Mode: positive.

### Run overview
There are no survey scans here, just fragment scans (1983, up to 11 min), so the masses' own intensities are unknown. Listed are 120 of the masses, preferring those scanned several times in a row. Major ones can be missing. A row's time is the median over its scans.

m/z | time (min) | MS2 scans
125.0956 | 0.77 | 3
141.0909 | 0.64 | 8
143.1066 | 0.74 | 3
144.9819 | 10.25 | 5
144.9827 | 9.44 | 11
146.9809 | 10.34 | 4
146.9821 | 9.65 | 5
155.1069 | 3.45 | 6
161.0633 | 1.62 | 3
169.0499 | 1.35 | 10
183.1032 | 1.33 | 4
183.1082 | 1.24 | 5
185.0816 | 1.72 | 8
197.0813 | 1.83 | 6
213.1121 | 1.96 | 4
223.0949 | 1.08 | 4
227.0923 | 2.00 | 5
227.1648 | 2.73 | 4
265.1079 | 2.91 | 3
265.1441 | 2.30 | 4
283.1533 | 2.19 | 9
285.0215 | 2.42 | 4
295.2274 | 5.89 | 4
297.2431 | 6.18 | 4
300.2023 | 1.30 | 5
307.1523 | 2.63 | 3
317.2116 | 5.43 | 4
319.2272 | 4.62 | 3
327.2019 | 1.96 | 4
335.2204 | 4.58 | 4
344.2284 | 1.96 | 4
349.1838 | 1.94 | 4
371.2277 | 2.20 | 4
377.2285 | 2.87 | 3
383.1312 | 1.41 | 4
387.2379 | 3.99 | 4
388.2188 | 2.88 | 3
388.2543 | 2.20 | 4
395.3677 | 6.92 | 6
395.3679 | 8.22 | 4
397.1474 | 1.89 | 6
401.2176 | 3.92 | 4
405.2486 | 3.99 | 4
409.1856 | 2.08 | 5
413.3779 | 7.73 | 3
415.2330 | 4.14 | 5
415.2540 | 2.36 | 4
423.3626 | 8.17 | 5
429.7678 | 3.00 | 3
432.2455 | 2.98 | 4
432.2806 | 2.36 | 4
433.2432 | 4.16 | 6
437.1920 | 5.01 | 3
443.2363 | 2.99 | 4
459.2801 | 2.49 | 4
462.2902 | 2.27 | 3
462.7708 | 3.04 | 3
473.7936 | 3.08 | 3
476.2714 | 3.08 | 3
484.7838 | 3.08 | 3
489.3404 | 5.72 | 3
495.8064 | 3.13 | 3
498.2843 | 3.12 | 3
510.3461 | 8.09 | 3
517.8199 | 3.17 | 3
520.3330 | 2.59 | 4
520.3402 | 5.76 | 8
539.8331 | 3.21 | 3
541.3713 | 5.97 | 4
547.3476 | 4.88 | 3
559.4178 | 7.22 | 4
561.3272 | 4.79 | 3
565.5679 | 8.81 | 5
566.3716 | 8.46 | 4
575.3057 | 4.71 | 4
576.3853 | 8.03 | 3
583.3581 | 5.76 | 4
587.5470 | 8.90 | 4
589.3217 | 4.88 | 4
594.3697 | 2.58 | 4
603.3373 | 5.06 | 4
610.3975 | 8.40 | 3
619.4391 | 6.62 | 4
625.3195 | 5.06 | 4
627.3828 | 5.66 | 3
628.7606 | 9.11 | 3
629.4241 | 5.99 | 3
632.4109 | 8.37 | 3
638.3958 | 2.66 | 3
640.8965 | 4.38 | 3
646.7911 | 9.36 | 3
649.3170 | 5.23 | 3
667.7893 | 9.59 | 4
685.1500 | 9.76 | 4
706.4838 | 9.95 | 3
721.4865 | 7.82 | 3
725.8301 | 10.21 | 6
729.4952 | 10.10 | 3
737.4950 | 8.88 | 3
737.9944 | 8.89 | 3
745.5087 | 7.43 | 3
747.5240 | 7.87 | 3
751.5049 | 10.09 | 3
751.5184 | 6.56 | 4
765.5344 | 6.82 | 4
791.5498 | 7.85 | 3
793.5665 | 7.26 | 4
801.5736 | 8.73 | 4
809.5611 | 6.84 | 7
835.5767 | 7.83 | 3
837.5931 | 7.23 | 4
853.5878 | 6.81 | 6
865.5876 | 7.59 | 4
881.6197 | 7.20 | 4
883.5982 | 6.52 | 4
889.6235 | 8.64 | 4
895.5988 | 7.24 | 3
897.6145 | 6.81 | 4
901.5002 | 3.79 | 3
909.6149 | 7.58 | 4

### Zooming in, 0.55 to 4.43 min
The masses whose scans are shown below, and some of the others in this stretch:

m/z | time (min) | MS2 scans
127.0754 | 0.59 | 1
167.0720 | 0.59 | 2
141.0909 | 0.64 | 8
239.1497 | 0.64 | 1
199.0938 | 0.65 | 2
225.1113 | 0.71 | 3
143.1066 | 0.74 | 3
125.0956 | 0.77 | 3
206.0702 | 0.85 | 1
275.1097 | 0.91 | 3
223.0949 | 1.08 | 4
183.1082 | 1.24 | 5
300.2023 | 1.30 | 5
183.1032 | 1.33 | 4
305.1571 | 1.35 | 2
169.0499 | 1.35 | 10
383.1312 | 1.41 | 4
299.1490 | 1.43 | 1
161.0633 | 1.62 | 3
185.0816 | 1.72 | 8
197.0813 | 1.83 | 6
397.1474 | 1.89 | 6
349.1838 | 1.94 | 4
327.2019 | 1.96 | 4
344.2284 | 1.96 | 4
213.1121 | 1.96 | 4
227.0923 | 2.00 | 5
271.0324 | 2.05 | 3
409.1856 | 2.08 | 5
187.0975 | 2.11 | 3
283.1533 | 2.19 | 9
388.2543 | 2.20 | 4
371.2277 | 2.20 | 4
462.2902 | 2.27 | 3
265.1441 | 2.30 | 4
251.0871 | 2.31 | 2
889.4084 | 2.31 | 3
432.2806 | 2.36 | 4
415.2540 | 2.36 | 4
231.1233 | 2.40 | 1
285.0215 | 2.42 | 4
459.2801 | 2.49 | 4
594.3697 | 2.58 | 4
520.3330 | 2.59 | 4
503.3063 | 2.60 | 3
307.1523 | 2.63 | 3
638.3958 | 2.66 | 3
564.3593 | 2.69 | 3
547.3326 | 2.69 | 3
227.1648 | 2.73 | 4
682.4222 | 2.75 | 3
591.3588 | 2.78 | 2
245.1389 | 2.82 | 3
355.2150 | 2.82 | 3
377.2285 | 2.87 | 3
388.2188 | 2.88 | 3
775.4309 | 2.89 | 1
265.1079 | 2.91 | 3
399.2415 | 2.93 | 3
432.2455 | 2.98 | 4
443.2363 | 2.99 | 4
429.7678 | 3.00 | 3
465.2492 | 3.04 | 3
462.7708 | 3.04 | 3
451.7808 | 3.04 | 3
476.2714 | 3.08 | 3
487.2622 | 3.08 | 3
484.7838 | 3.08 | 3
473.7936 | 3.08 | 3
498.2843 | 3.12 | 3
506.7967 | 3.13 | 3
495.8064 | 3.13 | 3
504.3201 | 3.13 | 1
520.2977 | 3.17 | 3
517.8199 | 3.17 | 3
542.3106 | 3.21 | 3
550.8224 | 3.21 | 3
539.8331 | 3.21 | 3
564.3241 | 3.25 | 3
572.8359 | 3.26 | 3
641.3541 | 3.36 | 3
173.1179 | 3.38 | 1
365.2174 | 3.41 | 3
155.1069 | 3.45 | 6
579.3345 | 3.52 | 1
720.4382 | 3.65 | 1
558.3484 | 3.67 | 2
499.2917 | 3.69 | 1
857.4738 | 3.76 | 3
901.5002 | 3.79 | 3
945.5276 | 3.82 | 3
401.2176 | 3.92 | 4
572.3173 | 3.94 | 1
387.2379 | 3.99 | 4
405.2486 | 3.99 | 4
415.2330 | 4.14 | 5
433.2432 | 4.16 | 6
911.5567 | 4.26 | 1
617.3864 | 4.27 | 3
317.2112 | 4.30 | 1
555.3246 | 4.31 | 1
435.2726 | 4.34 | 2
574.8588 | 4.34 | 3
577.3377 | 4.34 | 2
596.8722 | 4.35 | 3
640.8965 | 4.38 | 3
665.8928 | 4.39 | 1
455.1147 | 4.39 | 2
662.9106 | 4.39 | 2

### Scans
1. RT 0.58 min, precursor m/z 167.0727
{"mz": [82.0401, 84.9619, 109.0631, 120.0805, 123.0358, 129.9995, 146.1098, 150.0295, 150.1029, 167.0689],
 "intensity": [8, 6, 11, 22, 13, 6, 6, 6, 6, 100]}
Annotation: No formula scored well. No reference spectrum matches.

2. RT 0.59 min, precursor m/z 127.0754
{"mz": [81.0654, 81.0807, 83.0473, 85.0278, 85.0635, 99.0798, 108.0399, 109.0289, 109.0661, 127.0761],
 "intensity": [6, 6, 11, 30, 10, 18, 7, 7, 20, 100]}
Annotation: Ion formula C7H11O2+; adduct and structure open. This scan alone may not settle the call.

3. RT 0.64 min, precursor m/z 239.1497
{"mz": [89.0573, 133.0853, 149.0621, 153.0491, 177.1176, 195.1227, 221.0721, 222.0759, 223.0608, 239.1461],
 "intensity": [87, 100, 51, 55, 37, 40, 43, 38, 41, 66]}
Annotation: Ion formula C10H23O6+; adduct and structure open. This scan alone may not settle the call.

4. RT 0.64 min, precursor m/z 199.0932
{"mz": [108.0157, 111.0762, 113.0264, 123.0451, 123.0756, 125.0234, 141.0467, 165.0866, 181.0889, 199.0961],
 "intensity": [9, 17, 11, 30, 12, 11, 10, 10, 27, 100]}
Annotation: No formula scored well. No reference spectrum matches.

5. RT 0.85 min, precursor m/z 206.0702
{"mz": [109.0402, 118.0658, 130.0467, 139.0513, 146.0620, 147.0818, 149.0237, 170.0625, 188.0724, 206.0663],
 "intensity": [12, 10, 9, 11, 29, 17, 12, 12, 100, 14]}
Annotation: No formula scored well. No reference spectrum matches.

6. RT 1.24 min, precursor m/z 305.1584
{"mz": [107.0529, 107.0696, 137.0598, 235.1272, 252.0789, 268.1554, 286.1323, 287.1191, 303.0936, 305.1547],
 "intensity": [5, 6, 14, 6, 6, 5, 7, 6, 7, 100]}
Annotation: Fragments with one fitting formula: 137.0598 C8H9O2+, 107.0696 C4H11O3+. No formula scored well. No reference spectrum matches.

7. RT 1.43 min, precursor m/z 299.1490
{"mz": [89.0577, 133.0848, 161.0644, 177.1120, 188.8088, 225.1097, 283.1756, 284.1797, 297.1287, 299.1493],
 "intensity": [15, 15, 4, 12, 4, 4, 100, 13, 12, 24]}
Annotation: Ion formula probably C15H23O6+. This spectrum alone may not be enough to confirm it. Some main peaks are unassigned, so the spectrum may be mixed.

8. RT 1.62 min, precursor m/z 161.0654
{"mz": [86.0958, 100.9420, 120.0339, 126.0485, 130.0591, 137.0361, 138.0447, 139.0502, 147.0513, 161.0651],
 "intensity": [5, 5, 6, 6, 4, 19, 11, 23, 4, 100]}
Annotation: No formula scored well. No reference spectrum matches.

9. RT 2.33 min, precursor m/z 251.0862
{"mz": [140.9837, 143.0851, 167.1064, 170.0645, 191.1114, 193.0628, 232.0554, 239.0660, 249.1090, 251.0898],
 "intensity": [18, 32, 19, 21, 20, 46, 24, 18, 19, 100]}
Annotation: Fragments with one fitting formula: 143.0851 C11H11+. No formula scored well. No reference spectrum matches.

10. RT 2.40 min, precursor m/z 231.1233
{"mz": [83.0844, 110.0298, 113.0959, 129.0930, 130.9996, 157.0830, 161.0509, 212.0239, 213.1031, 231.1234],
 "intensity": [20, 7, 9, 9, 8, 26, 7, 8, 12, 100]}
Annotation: Ion formula probably C11H19O5+. This scan alone may not settle the call.

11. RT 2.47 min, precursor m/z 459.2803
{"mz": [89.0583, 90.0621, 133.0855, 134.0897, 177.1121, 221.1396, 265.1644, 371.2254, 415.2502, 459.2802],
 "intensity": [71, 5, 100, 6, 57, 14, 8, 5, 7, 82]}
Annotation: Putatively decaethylene glycol (C20H42O11, [M+H]+): OCCOCCOCCOCCOCCOCCOCCOCCOCCOCCO Stereochemistry is not determined.
Fragment ions: m/z 459.2802 precursor | m/z 371.2254 C16H35O9+ (piece *OCCOCCOCCOCCOCCOCCOCCOCCO) | m/z 265.1644 C12H25O6+ (piece *CCOCCOCCOCCOCCOCCO) | m/z 177.1121 C8H17O4+ (piece *CCOCCOCCOCCO) | m/z 133.0855 C6H13O3+ (piece *CCOCCOCCO)

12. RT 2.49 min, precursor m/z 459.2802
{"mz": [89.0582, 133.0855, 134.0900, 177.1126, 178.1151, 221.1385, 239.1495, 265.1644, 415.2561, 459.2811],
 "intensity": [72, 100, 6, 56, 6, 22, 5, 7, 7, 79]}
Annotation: Neutral formula C20H42O11 ([M+H]+); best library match decaethylene glycol, SMILES OCCOCCOCCOCCOCCOCCOCCOCCOCCOCCO.
Fragment ions: m/z 459.2811 precursor | m/z 265.1644 C12H25O6+ (piece *CCOCCOCCOCCOCCOCCO) | m/z 239.1495 C10H23O6+ (piece *OCCOCCOCCOCCOCCO) | m/z 221.1385 C10H21O5+ (piece *CCOCCOCCOCCOCCO) | m/z 177.1126 C8H17O4+ (piece *CCOCCOCCOCCO) | m/z 133.0855 C6H13O3+ (piece *CCOCCOCCO)

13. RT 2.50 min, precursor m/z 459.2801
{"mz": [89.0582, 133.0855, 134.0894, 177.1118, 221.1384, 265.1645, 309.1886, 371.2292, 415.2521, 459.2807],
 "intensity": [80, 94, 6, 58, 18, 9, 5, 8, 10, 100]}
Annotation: decaethylene glycol, C20H42O11, [M+H]+, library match (level 2). SMILES C(COCCOCCOCCOCCOCCO)OCCOCCOCCOCCO.
Fragment ions: m/z 459.2807 precursor | m/z 415.2521 C18H39O10+ loss of C2H4O | m/z 265.1645 C12H25O6+ (piece *CCOCCOCCOCCOCCOCCO) | m/z 221.1384 C10H21O5+ (piece *CCOCCOCCOCCOCCO) | m/z 177.1118 C8H17O4+ (piece *CCOCCOCCOCCO) | m/z 133.0855 C6H13O3+ (piece *CCOCCOCCO)

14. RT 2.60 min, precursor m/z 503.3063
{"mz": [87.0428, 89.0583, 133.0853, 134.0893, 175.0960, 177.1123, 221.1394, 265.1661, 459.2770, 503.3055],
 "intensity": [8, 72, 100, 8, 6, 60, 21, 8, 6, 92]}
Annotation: [M+H]+, C22H46O12, OCCOCCOCCOCCOCCOCCOCCOCCOCCOCCOCCO, undecaethylene glycol [level 2].
Fragment ions: m/z 503.3055 precursor | m/z 177.1123 C8H17O4+ (piece *CCOCCOCCOCCO) | m/z 175.0960 C8H15O4+ | m/z 133.0853 C6H13O3+ (piece *CCOCCOCCO)

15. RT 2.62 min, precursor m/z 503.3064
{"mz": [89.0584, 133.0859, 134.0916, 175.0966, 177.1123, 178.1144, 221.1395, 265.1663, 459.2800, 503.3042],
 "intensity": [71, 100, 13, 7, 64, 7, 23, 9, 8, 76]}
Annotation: Best structure, with high confidence: undecaethylene glycol, OCCOCCOCCOCCOCCOCCOCCOCCOCCOCCOCCO (C22H46O12, [M+H]+).
Fragment ions: m/z 503.3042 precursor | m/z 459.2800 C20H43O11+ loss of C2H4O | m/z 177.1123 C8H17O4+ (piece *CCOCCOCCOCCO) | m/z 175.0966 C8H15O4+ | m/z 133.0859 C6H13O3+ (piece *CCOCCOCCO)
Chance of each structure for C22H46O12 [M+H]+: 95% undecaethylene glycol, OCCOCCOCCOCCOCCOCCOCCOCCOCCOCCOCCO | 5% something else

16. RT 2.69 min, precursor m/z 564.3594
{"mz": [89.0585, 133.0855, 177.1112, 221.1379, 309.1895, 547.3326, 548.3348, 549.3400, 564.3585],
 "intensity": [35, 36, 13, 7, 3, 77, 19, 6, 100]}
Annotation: Best structure, with high confidence: dodecaethylene glycol, OCCOCCOCCOCCOCCOCCOCCOCCOCCOCCOCCOCCO (C24H50O13, [M+NH4]+).
Fragment ions: m/z 564.3585 precursor | m/z 547.3326 C24H51O13+ loss of NH3 | m/z 309.1895 C14H29O7+ (piece *CCOCCOCCOCCOCCOCCOCCO) | m/z 221.1379 C10H21O5+ (piece *CCOCCOCCOCCOCCO) | m/z 177.1112 C8H17O4+ (piece *CCOCCOCCOCCO) | m/z 133.0855 C6H13O3+ (piece *CCOCCOCCO)
Chance of each structure for C24H50O13 [M+NH4]+: 96% dodecaethylene glycol, OCCOCCOCCOCCOCCOCCOCCOCCOCCOCCOCCOCCO | 4% something else

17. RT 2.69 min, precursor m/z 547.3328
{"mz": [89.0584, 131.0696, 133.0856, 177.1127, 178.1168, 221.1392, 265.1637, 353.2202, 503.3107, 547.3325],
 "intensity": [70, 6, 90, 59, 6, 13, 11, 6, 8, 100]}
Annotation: Comes out with scan 16, and the two masses fit one molecule, C24H50O13, as [M+NH4]+ there and [M+H]+ here. [M+H]+ of C24H50O13, probably dodecaethylene glycol, OCCOCCOCCOCCOCCOCCOCCOCCOCCOCCOCCOCCO. This scan alone may not settle the call.
Fragment ions: m/z 547.3325 precursor | m/z 265.1637 C12H25O6+ (piece *CCOCCOCCOCCOCCOCCO) | m/z 177.1127 C8H17O4+ (piece *CCOCCOCCOCCO) | m/z 133.0856 C6H13O3+ (piece *CCOCCOCCO) | m/z 131.0696 C6H11O3+
Chance of each structure for C24H50O13 [M+H]+: 74% dodecaethylene glycol, OCCOCCOCCOCCOCCOCCOCCOCCOCCOCCOCCOCCO | 11% OCCOCCOCCOCCOCCOCCCCOCCOCCOCCOCCOCCOO | 3% COC(COCCOCCOCCOCCOCCOCCOCCOCCOCCOCCO)OC | 12% something else

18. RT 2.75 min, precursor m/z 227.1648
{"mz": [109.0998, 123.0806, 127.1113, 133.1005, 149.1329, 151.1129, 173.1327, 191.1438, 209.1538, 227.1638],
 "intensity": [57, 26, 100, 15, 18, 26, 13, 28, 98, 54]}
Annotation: Likely formula C13H22O3 ([M+H]+, ion C13H23O3+).
Fragment ions: m/z 227.1638 precursor | m/z 209.1538 C13H21O2+ loss of H2O | m/z 173.1327 C13H17+ loss of 3 H2O | m/z 149.1329 C11H17+ loss of C2H6O3 | m/z 133.1005 C10H13+ | m/z 127.1113 C8H15O+ loss of C5H8O2 | m/z 123.0806 C8H11O+ loss of C5H12O2

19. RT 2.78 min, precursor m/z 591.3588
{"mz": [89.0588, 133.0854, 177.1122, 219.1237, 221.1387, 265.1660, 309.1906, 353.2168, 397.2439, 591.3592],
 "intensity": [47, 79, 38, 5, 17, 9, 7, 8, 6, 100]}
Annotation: Best structure, with high confidence: HO-PEG13-OH, OCCOCCOCCOCCOCCOCCOCCOCCOCCOCCOCCOCCOCCO (C26H54O14, [M+H]+).
Fragment ions: m/z 591.3592 precursor | m/z 397.2439 C18H37O9+ (piece *CCOCCOCCOCCOCCOCCOCCOCCOCCO) | m/z 353.2168 C16H33O8+ (piece *CCOCCOCCOCCOCCOCCOCCOCCO) | m/z 309.1906 C14H29O7+ (piece *CCOCCOCCOCCOCCOCCOCCO) | m/z 221.1387 C10H21O5+ (piece *CCOCCOCCOCCOCCO) | m/z 177.1122 C8H17O4+ (piece *CCOCCOCCOCCO) | m/z 133.0854 C6H13O3+ (piece *CCOCCOCCO) | m/z 89.0588 C4H9O2+ (piece *CCOCCO)
Chance of each structure for C26H54O14 [M+H]+: 92% HO-PEG13-OH, OCCOCCOCCOCCOCCOCCOCCOCCOCCOCCOCCOCCOCCO | 8% something else

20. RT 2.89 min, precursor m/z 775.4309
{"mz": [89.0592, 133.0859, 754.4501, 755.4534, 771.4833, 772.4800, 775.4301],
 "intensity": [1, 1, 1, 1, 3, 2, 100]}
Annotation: Fragments with one fitting formula: 133.0859 C6H13O3+, 89.0592 C4H9O2+. Commonly read as 133.0859 (polyethylene glycol unit), 89.0592 (polyethylene glycol unit), though other structures fit. No formula scored well. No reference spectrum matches.

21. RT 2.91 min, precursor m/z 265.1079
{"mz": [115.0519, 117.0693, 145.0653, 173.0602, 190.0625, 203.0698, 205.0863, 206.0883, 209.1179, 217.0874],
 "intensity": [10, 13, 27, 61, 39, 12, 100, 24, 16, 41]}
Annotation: Ion formula C14H17O5+; adduct and structure open.
Fragment ions: m/z 205.0863 C12H13O3+ loss of C2H4O2 | m/z 203.0698 C12H11O3+ loss of C2H6O2 | m/z 190.0625 C11H10O3+• | m/z 173.0602 C11H9O2+ loss of C3H8O3 | m/z 145.0653 C10H9O+ loss of C4H8O4 | m/z 117.0693 C9H9+ loss of C5H8O5

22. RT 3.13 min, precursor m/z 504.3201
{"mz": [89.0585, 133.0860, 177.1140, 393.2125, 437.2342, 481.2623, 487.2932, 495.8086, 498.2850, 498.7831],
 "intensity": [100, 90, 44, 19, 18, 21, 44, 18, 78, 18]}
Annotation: Mass differences fit NH3 to 487.2932. Fragments with one fitting formula: 133.0860 C6H13O3+. Commonly read as 133.0860 (polyethylene glycol unit), though other structures fit. No formula scored well. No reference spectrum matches.

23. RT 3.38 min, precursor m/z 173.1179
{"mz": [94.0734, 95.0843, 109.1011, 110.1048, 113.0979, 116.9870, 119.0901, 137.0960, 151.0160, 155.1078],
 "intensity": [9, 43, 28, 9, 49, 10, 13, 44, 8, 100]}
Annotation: Ion formula probably C9H17O3+. This scan alone may not settle the call.

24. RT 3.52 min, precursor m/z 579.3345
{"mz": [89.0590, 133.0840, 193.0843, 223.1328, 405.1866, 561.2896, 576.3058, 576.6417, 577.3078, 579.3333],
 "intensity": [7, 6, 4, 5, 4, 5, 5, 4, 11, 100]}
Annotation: Fragments with one fitting formula: 89.0590 C4H9O2+. Commonly read as 89.0590 (polyethylene glycol unit), though other structures fit. No formula scored well. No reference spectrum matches.

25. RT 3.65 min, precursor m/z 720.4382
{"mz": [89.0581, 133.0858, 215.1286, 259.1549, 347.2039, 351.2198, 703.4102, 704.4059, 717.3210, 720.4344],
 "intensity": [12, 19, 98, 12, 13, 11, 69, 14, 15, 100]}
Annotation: Mass differences fit NH3 to 703.4102. Fragments with one fitting formula: 133.0858 C6H13O3+. Commonly read as 133.0858 (polyethylene glycol unit), though other structures fit. Ranked ion formulas (unconfirmed): C36H63N3NaO10+, score 0.27. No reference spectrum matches.

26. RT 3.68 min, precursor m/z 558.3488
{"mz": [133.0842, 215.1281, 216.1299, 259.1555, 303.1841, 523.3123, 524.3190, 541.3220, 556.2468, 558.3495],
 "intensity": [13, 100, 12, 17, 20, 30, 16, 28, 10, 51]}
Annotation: Likely formula C25H48O12 ([M+NH4]+, ion C25H52NO12+).
Fragment ions: m/z 558.3495 precursor | m/z 541.3220 C25H49O12+ loss of NH3 | m/z 523.3123 C25H47O11+ loss of H2O + NH3 | m/z 259.1555 C16H21NO2+• | m/z 215.1281 C11H19O4+
Chance of each structure for C25H48O12 [M+NH4]+: 15% O=C(O)CCCCCCCC(=O)OCCOCCOCCOCCOCCOCCOCCOCCO (in silico) | 6% O=C(CCCCCCCC(=O)OCCOCCOCCOCCO)OCCOCCOCCOCCO (in silico) | 79% something else

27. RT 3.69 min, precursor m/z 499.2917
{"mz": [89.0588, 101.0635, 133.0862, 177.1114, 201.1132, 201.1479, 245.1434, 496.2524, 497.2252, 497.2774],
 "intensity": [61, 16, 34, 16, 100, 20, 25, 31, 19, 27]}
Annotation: Fragments with one fitting formula: 133.0862 C6H13O3+. Commonly read as 133.0862 (polyethylene glycol unit), though other structures fit. No formula scored well. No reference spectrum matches.

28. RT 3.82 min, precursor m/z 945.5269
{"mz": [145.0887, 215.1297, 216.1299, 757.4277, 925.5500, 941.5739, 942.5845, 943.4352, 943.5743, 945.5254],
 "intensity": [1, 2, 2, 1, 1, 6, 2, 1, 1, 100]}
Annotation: No formula scored well. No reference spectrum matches.

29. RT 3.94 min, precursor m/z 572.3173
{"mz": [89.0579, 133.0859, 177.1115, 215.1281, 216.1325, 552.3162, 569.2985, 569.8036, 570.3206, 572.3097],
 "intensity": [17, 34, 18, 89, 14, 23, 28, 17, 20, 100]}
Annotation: Fragments with one fitting formula: 133.0859 C6H13O3+. Commonly read as 133.0859 (polyethylene glycol unit), though other structures fit. No formula scored well. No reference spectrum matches.

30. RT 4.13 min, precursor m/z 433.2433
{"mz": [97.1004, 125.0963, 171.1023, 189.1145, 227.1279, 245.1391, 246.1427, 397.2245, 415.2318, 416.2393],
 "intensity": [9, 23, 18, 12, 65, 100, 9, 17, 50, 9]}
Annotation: Ion formula probably C21H37O9+.
Fragment ions: m/z 415.2318 C21H35O8+ loss of H2O | m/z 245.1391 C12H21O5+ loss of C9H16O4 | m/z 227.1279 C12H19O4+ | m/z 171.1023 C9H15O3+ | m/z 125.0963 C8H13O+ | m/z 97.1004 C7H13+

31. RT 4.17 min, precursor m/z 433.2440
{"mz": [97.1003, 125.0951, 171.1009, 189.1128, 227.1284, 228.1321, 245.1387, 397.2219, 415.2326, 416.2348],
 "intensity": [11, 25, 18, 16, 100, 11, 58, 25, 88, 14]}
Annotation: Ion formula probably C21H37O9+.
Fragment ions: m/z 415.2326 C21H35O8+ loss of H2O | m/z 397.2219 C21H33O7+ loss of 2 H2O | m/z 245.1387 C12H21O5+ loss of C9H16O4 | m/z 227.1284 C12H19O4+ | m/z 171.1009 C9H15O3+ | m/z 125.0951 C8H13O+ | m/z 97.1003 C7H13+

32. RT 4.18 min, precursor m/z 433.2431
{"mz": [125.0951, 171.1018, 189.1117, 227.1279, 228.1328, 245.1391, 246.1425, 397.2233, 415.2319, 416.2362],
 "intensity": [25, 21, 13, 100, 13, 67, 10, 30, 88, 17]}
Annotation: Ion formula probably C21H37O9+.
Fragment ions: m/z 415.2319 C21H35O8+ loss of H2O | m/z 245.1391 C12H21O5+ loss of C9H16O4 | m/z 227.1279 C12H19O4+ | m/z 189.1117 C9H17O4+ | m/z 171.1018 C9H15O3+ | m/z 125.0951 C8H13O+

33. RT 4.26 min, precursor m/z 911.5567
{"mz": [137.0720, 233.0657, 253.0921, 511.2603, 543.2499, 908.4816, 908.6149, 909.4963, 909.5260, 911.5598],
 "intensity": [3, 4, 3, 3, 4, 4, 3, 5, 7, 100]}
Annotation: No formula scored well. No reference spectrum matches.

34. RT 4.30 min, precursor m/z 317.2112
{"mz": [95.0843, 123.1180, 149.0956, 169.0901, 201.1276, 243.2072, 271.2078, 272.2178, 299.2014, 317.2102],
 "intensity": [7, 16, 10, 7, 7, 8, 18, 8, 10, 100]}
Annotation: Likely formula C20H28O3 ([M+H]+, ion C20H29O3+).

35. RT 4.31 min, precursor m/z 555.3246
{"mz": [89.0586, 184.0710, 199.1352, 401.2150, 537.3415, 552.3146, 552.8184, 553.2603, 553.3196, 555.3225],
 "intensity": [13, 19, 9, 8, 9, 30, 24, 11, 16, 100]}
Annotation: No formula scored well. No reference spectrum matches.

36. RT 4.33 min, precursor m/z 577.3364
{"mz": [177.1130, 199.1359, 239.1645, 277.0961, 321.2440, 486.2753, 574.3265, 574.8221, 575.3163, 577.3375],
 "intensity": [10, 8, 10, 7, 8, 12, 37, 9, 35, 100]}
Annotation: Ion formula probably C32H49O9+. This scan alone may not settle the call.

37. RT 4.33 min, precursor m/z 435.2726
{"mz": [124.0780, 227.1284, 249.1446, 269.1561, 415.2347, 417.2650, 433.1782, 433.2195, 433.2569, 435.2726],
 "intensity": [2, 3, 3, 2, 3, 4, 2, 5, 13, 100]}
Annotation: Ion formula probably C23H40NaO6+. This scan alone may not settle the call.

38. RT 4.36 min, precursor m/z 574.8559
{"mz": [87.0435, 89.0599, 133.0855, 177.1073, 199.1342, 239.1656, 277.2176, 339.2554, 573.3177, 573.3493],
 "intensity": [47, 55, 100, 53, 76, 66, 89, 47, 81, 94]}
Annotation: Fragments with one fitting formula: 133.0855 C6H13O3+, 89.0599 C4H9O2+, 87.0435 C4H7O2+. Commonly read as 133.0855 (polyethylene glycol unit), 89.0599 (polyethylene glycol unit), though other structures fit. No formula scored well. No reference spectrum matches.

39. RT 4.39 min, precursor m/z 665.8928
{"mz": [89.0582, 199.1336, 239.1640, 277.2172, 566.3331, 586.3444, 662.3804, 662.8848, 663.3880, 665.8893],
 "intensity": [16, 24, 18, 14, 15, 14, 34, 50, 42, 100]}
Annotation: No formula scored well. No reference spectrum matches.

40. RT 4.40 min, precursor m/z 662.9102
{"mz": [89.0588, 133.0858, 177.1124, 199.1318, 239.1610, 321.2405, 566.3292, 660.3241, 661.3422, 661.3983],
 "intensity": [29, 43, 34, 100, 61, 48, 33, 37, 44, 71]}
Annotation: Fragments with one fitting formula: 133.0858 C6H13O3+, 89.0588 C4H9O2+. Commonly read as 133.0858 (polyethylene glycol unit), 89.0588 (polyethylene glycol unit), though other structures fit. No formula scored well. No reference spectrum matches.

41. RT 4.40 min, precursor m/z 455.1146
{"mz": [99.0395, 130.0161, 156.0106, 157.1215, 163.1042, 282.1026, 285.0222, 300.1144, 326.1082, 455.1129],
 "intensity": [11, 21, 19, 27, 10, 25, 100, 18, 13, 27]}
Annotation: Likely formula C19H23ClN4O5S ([M+H]+, ion C19H24ClN4O5S+). This scan alone may not settle the call.
Fragment ions: m/z 455.1129 precursor | m/z 326.1082 C15H21ClN3OS+ loss of C4H3NO4 | m/z 300.1144 C18H19ClNO+ loss of CH5N3O4S | m/z 285.0222 C12H12ClNO3S+• | m/z 157.1215 C9H17O2+ | m/z 156.0106 C6H6NO2S+ | m/z 130.0161 C4H5ClN3+
Chance of each structure for C19H23ClN4O5S [M+H]+: 13% O=C(O)CCCCCCCC(=O)Nc1ccc(S(=O)(=O)Nc2ccc(Cl)nn2)cc1 (in silico) | 87% something else

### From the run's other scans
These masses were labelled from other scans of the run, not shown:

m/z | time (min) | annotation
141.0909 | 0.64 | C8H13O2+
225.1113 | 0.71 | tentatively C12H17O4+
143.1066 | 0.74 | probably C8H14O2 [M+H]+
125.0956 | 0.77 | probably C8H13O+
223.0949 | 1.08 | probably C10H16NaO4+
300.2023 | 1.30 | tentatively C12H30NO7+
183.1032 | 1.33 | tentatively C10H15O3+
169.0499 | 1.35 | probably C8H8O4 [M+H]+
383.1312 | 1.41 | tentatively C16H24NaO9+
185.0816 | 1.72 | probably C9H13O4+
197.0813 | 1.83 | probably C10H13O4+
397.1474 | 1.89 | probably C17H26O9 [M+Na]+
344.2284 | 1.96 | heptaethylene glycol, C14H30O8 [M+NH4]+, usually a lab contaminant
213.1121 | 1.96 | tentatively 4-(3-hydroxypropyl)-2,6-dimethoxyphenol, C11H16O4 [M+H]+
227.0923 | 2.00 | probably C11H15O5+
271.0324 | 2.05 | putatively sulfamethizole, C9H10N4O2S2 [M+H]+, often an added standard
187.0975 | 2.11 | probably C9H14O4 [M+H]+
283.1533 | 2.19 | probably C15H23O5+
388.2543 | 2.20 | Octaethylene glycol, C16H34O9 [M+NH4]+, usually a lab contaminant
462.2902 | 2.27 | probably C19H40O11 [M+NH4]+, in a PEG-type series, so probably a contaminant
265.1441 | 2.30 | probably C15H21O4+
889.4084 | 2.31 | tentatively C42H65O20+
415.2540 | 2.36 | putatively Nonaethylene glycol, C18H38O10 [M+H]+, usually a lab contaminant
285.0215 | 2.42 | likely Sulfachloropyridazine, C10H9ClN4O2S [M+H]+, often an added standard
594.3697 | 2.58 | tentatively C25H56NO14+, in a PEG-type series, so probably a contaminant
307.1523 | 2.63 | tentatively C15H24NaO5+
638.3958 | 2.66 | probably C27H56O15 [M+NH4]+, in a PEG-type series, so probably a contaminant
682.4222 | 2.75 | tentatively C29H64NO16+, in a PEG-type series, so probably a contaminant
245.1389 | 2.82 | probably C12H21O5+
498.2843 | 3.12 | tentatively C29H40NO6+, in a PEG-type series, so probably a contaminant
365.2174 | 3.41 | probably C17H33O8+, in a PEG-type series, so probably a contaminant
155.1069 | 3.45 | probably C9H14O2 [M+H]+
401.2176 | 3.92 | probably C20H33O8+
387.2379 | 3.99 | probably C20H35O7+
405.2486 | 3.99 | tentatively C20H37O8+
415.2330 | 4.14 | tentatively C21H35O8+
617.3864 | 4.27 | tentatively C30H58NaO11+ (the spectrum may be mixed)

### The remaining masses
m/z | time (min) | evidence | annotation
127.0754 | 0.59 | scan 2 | probably C7H11O2+
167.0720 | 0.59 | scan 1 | unassigned
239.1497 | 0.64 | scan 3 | probably C10H23O6+
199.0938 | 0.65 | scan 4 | unassigned
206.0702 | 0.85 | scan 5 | unassigned
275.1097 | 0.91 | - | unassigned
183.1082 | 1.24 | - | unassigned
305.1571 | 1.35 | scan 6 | unassigned
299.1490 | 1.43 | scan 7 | tentatively C15H23O6+ (the spectrum may be mixed)
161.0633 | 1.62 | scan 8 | unassigned
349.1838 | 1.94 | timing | probably [M+Na]+ of the molecule that gives 344.2284 (heptaethylene glycol), usually a lab contaminant
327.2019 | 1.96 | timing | probably [M+H]+ of the molecule that gives 344.2284 (heptaethylene glycol), usually a lab contaminant
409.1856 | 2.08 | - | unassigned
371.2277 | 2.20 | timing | probably [M+H]+ of the molecule that gives 388.2543 (Octaethylene glycol), usually a lab contaminant
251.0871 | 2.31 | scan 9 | unassigned
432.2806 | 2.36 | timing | probably [M+NH4]+ of the molecule that gives 415.2540 (putatively Nonaethylene glycol), usually a lab contaminant
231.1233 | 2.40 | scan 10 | tentatively C11H19O5+
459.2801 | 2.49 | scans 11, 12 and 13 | putatively decaethylene glycol, C20H42O11 [M+H]+, usually a lab contaminant
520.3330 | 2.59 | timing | probably [M+NH4]+ of the molecule that gives 503.3063 (putatively undecaethylene glycol), usually a lab contaminant
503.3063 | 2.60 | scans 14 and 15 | putatively undecaethylene glycol, C22H46O12 [M+H]+, usually a lab contaminant
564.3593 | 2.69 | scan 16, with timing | probably [M+NH4]+ of the molecule that gives 547.3326 (likely dodecaethylene glycol), usually a lab contaminant
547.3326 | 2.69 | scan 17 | likely dodecaethylene glycol, C24H50O13 [M+H]+, usually a lab contaminant
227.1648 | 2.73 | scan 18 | probably C13H22O3 [M+H]+
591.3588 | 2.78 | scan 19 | HO-PEG13-OH, C26H54O14 [M+H]+, usually a lab contaminant
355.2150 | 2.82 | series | probably an ethoxylated polymer, in a series 44.026 Da apart in neutral mass
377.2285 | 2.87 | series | probably an ethoxylated polymer, in a series 44.026 Da apart in neutral mass
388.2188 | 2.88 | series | probably an ethoxylated polymer, in a series 44.026 Da apart in neutral mass
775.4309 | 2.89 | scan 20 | unassigned
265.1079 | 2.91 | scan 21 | C14H17O5+
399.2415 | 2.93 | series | probably an ethoxylated polymer, in a series 44.026 Da apart in neutral mass
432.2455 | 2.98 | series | probably an ethoxylated polymer, in a series 44.026 Da apart in neutral mass
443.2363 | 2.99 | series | probably an ethoxylated polymer, in a series 44.026 Da apart in neutral mass
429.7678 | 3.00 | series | probably an ethoxylated polymer, in a series 44.026 Da apart in neutral mass
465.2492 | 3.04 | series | probably an ethoxylated polymer, in a series 44.026 Da apart in neutral mass
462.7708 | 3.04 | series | probably an ethoxylated polymer, in a series 44.026 Da apart in neutral mass
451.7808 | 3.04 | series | probably an ethoxylated polymer, in a series 44.026 Da apart in neutral mass
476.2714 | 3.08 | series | probably an ethoxylated polymer, in a series 44.026 Da apart in neutral mass
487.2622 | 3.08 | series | probably an ethoxylated polymer, in a series 44.026 Da apart in neutral mass
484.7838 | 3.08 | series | probably an ethoxylated polymer, in a series 44.026 Da apart in neutral mass
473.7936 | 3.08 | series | probably an ethoxylated polymer, in a series 44.026 Da apart in neutral mass
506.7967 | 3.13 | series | probably an ethoxylated polymer, in a series 44.026 Da apart in neutral mass
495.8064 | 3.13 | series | probably an ethoxylated polymer, in a series 44.026 Da apart in neutral mass
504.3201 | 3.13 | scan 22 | unassigned
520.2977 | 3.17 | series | probably an ethoxylated polymer, in a series 44.026 Da apart in neutral mass
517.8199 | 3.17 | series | probably an ethoxylated polymer, in a series 44.026 Da apart in neutral mass
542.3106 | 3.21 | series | probably an ethoxylated polymer, in a series 44.026 Da apart in neutral mass
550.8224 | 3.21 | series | probably an ethoxylated polymer, in a series 44.026 Da apart in neutral mass
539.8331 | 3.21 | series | probably an ethoxylated polymer, in a series 44.026 Da apart in neutral mass
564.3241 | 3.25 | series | probably an ethoxylated polymer, in a series 44.026 Da apart in neutral mass
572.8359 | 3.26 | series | probably an ethoxylated polymer, in a series 44.026 Da apart in neutral mass
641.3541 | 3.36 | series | probably an ethoxylated polymer, in a series 44.026 Da apart in neutral mass
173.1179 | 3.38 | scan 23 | tentatively C9H17O3+
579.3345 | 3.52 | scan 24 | unassigned
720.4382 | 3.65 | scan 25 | unassigned
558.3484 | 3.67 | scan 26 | probably C25H48O12 [M+NH4]+, in a PEG-type series, so probably a contaminant
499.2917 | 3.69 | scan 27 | unassigned
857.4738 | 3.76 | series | probably an ethoxylated polymer, in a series 44.026 Da apart in neutral mass
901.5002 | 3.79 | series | probably an ethoxylated polymer, in a series 44.026 Da apart in neutral mass
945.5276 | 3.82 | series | probably an ethoxylated polymer, in a series 44.026 Da apart in neutral mass
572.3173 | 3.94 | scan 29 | unassigned
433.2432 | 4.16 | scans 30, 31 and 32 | tentatively C21H37O9+
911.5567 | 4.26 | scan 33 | unassigned
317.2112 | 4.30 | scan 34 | probably C20H28O3 [M+H]+
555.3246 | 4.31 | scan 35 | unassigned
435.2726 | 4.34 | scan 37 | tentatively C23H40NaO6+
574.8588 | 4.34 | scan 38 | unassigned
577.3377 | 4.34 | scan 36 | tentatively C32H49O9+
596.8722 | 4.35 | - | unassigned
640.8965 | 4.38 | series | probably an ethoxylated polymer, in a series 44.026 Da apart in neutral mass
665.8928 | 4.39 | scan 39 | unassigned
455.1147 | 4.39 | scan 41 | probably C19H23ClN4O5S [M+H]+
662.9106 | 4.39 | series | probably an ethoxylated polymer, in a series 44.026 Da apart in neutral mass

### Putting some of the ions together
- At 1.96 min, 3 masses probably come from one molecule, heptaethylene glycol (C14H30O8), usually a lab contaminant: 344.2284 [M+NH4]+, 327.2019 [M+H]+ and 349.1838 [M+Na]+.
- At 2.20 min, 2 masses probably come from one molecule, Octaethylene glycol (C16H34O9), usually a lab contaminant: 388.2543 [M+NH4]+ and 371.2277 [M+H]+.
- At 2.36 min, 2 masses probably come from one molecule, putatively Nonaethylene glycol (C18H38O10), usually a lab contaminant: 415.2540 [M+H]+ and 432.2806 [M+NH4]+.
- At 2.60 min, 2 masses probably come from one molecule, putatively undecaethylene glycol (C22H46O12), usually a lab contaminant: 503.3063 [M+H]+ and 520.3330 [M+NH4]+.
- At 2.69 min, 2 masses probably come from one molecule, likely dodecaethylene glycol (C24H50O13), usually a lab contaminant: 547.3326 [M+H]+ and 564.3593 [M+NH4]+.